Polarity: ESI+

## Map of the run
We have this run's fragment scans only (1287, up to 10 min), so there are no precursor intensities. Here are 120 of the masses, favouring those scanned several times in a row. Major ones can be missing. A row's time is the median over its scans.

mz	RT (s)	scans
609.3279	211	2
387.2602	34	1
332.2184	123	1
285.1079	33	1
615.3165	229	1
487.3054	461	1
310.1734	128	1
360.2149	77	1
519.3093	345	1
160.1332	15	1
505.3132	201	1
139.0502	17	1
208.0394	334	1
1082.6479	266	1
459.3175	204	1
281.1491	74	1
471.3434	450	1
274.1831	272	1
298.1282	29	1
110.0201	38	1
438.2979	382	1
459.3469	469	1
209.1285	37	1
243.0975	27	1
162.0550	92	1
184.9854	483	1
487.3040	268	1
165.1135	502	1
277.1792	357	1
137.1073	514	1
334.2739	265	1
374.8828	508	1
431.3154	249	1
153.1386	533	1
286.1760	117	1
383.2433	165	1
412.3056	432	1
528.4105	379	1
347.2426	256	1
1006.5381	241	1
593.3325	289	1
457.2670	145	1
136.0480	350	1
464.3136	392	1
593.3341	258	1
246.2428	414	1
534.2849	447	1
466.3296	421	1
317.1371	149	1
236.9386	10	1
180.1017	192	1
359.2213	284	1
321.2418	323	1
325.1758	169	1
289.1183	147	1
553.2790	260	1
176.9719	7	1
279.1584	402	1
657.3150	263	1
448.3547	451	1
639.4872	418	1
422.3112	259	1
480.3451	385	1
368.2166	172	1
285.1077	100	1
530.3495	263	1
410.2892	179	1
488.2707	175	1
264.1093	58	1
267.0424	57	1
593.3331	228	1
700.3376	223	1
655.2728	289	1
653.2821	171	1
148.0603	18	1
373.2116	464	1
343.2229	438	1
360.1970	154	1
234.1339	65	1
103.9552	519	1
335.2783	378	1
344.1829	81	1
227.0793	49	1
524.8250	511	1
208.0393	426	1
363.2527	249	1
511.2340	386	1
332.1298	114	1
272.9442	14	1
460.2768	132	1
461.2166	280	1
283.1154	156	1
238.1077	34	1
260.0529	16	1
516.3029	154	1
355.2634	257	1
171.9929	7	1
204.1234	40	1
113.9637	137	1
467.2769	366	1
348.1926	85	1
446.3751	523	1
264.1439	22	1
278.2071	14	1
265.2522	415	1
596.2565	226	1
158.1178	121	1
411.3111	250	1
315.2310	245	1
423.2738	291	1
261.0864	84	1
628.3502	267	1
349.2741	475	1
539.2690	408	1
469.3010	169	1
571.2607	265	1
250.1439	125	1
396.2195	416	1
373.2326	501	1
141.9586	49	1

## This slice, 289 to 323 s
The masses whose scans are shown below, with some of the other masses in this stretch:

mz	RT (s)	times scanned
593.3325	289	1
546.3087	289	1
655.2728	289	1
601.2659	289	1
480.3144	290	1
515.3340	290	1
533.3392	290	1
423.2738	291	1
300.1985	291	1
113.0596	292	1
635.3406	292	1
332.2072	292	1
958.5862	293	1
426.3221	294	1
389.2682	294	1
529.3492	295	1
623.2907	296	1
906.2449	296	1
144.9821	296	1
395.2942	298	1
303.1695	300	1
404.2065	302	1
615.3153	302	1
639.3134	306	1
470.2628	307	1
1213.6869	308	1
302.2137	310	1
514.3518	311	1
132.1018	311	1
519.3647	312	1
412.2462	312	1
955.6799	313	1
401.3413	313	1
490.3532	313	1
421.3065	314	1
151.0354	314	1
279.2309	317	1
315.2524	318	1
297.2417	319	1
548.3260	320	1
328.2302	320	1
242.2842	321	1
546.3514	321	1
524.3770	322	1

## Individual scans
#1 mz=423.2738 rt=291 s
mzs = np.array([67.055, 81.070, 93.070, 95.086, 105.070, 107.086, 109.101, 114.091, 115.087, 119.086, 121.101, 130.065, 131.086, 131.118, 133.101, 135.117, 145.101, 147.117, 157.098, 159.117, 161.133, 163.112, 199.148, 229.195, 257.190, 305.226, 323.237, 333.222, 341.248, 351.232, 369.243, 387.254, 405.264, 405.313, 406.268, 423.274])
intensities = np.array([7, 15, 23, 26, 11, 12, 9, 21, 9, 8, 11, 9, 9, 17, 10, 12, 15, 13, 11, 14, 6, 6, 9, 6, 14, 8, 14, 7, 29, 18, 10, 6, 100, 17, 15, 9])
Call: Ion formula C24H39O6+; adduct and structure open.

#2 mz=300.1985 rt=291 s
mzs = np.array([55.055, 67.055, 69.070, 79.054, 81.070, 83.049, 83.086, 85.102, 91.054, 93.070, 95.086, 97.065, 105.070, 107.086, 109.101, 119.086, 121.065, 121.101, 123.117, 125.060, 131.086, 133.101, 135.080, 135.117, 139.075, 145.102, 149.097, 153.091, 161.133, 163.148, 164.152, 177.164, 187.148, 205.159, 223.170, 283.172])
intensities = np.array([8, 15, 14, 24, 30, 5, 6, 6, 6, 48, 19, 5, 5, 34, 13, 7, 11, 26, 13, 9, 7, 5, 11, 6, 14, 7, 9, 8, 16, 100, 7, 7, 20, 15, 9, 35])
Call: Ion formula C16H30NO2S+; adduct and structure open.

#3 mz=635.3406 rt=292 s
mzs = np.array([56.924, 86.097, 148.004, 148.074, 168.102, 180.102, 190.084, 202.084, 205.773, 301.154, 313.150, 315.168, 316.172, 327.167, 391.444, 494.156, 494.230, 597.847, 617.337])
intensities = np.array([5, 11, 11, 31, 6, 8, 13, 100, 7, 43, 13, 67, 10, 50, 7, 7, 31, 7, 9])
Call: Ion formula probably C33H48N4NaO7+.

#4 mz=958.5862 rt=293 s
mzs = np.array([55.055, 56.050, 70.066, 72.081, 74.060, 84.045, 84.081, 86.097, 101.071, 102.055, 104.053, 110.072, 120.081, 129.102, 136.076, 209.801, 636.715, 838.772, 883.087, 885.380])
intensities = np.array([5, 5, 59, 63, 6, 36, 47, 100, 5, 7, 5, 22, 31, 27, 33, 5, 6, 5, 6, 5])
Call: Small ions: 86.097 C5H12N+, 84.081 C5H10N+, 84.045 C4H6NO+, 72.081 C4H10N+, 70.066 C4H8N+.

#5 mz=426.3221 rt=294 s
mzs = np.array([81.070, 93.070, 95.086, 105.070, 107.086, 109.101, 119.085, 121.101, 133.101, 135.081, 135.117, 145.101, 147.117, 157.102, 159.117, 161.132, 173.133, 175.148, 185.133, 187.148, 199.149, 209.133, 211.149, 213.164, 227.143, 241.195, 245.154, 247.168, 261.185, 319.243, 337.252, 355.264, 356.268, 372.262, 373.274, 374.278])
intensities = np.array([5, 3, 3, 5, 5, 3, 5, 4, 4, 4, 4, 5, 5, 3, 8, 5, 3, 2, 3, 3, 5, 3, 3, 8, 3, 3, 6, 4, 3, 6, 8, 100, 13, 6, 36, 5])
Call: [M+NH4]+, C24H40O5, CC(CCC(=O)O)C1CCC2C3C(O)CC4CC(O)CCC4(C)C3CC(O)C12C, cholic acid [level 2]. Compound class: Steroids and steroid derivatives.

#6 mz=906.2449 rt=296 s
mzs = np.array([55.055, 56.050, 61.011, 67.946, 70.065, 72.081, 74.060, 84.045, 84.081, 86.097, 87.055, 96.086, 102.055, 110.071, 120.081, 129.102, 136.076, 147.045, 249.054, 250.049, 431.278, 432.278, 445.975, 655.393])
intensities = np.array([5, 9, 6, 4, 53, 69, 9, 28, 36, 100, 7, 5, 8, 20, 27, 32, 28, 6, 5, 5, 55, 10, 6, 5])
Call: Small ions: 129.102 C6H13N2O+, 86.097 C5H12N+, 84.081 C5H10N+, 72.081 C4H10N+, 70.065 C4H8N+.

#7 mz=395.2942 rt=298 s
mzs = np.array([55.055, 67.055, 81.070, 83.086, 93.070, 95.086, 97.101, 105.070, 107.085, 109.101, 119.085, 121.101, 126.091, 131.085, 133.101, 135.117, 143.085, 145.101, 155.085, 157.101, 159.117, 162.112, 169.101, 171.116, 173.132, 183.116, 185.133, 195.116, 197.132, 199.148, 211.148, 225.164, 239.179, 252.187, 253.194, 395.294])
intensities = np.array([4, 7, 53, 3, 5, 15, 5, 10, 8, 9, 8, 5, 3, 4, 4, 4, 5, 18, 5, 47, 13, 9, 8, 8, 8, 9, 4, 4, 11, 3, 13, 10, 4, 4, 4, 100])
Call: Ion formula C27H39O2+; adduct and structure open. Class: Steroids and steroid derivatives.

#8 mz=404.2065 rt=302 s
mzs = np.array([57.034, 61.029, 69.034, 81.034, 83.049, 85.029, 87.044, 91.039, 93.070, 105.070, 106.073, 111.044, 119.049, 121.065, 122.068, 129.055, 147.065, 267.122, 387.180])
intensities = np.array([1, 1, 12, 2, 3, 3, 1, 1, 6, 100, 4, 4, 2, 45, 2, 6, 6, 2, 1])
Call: Ion C22H30NO6+, likely [M+NH4]+ of C22H26O6; structure open.
Structure candidates for C22H26O6 [M+NH4]+, most likely first: 47% Cc1ccc(C2OC3COC(c4ccc(C)cc4)OC3C(C(O)CO)O2)cc1; 9% Cc1ccc(C2OCC(C(O)C(O)C3COC(c4ccc(C)cc4)O3)O2)cc1; 4% Cc1ccccc1C1OC2COC(c3ccccc3C)OC2C(C(O)CO)O1; 3% Cc1ccc(C2OCC(C3OC(c4ccc(C)cc4)OC3C(O)CO)O2)cc1; 37% not listed

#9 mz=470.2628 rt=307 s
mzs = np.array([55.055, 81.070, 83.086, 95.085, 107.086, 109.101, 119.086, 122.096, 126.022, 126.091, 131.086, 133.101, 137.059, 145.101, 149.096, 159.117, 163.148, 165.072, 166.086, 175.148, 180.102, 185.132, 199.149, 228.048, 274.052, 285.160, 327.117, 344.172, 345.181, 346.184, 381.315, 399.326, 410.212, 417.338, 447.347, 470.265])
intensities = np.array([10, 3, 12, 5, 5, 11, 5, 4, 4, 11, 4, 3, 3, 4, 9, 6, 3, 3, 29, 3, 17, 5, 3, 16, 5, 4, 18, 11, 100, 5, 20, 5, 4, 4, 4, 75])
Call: Small ions: 149.096 C10H13O+, 126.091 C7H12NO+, 109.101 C8H13+, 83.086 C6H11+, 55.055 C4H7+.

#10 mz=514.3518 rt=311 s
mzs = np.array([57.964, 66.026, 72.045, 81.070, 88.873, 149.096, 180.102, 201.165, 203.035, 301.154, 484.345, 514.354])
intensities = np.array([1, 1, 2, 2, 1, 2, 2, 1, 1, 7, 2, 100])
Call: Small ions: 149.096 C10H13O+, 81.070 C6H9+, 72.045 C3H6NO+.

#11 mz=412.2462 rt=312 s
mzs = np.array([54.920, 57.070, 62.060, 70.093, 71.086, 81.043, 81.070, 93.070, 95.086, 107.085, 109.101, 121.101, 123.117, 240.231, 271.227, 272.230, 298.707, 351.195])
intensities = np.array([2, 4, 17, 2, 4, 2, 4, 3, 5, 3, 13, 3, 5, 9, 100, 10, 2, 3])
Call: Fragments are those of a lysophosphatidylethanolamine. Mass fits LPE 13:0, C18H38NO7P, as [M+H]+. Branching and the place of the chain on the backbone are not determined.

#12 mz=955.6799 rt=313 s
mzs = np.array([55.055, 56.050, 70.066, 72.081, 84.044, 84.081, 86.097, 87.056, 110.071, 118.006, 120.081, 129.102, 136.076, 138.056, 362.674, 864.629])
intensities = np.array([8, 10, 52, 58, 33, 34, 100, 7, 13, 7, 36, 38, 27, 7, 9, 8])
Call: Small ions: 129.102 C6H13N2O+, 120.081 C8H10N+, 86.097 C5H12N+, 72.081 C4H10N+, 70.066 C4H8N+.

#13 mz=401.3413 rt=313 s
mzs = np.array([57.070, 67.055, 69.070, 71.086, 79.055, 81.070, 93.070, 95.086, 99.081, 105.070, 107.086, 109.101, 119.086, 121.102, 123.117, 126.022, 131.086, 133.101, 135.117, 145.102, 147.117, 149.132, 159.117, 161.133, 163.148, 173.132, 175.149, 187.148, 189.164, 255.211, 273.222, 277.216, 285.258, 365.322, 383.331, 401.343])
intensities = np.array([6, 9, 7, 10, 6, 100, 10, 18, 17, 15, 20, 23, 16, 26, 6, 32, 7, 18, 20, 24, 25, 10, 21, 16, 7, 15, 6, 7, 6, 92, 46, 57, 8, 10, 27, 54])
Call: Ion formula C27H45O2+; adduct and structure open. Class: Steroids and steroid derivatives.

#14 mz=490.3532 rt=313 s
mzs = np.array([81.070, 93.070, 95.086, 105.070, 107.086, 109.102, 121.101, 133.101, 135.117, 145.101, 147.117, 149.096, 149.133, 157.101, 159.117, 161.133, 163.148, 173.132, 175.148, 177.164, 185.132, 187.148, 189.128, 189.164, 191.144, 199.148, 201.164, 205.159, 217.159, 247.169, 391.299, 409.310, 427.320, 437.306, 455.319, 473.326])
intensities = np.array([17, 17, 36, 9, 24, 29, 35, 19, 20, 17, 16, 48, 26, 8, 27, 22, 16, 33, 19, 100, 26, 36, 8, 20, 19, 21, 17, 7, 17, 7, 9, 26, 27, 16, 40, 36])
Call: Ion C29H48NO5+, likely [M+NH4]+ of C29H44O5; structure open.

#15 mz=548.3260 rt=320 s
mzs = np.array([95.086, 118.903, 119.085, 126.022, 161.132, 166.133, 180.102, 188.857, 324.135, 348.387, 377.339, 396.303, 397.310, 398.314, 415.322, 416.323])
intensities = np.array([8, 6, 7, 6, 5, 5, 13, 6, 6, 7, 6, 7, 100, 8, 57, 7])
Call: Ion formula probably C27H50NO8S+.

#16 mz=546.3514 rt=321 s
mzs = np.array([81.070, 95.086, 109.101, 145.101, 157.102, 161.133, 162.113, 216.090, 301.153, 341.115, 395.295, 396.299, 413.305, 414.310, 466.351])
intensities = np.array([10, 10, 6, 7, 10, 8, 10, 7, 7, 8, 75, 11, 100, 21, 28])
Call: Small ions: 162.113 C7H16NO3+, 161.133 C12H17+, 157.102 C12H13+, 95.086 C7H11+, 81.070 C6H9+.

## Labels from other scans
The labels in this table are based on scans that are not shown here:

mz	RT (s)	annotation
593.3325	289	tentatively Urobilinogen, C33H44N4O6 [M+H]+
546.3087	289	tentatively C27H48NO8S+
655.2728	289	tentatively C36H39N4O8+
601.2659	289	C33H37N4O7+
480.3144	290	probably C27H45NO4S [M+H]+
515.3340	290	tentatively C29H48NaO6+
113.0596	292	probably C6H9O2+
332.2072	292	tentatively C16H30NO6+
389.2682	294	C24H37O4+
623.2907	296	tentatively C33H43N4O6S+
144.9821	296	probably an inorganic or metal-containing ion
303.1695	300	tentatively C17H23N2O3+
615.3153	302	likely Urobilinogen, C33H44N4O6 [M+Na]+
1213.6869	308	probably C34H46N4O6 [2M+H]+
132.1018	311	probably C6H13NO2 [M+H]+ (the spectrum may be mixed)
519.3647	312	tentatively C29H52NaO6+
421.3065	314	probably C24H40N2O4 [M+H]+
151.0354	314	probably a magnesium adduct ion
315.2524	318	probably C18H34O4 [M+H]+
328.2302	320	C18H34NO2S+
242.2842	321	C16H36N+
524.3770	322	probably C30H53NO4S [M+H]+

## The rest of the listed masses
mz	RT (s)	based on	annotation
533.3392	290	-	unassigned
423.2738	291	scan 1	C24H39O6+
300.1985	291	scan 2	C16H30NO2S+
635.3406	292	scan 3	tentatively C33H48N4NaO7+
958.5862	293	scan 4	unassigned
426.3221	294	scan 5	putatively cholic acid, C24H40O5 [M+NH4]+
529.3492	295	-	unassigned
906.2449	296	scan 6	unassigned
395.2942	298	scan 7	C27H39O2+
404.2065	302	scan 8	probably C22H26O6 [M+NH4]+
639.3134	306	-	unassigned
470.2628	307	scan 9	unassigned
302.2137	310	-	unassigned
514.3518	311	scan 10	unassigned
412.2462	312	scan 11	LPE 13:0, C18H38NO7P [M+H]+
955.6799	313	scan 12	unassigned
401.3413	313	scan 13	C27H45O2+
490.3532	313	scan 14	probably C29H44O5 [M+NH4]+
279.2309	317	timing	probably [M+H-2H2O]+ of the molecule that gives 315.2524 (C18H34O4)
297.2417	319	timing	probably [M+H-H2O]+ of the molecule that gives 315.2524 (C18H34O4)
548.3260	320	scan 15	tentatively C27H50NO8S+
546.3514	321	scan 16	unassigned

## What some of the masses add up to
- At 318 s, 3 masses probably come from one molecule, C18H34O4: 315.2524 [M+H]+, 297.2417 [M+H-H2O]+ and 279.2309 [M+H-2H2O]+.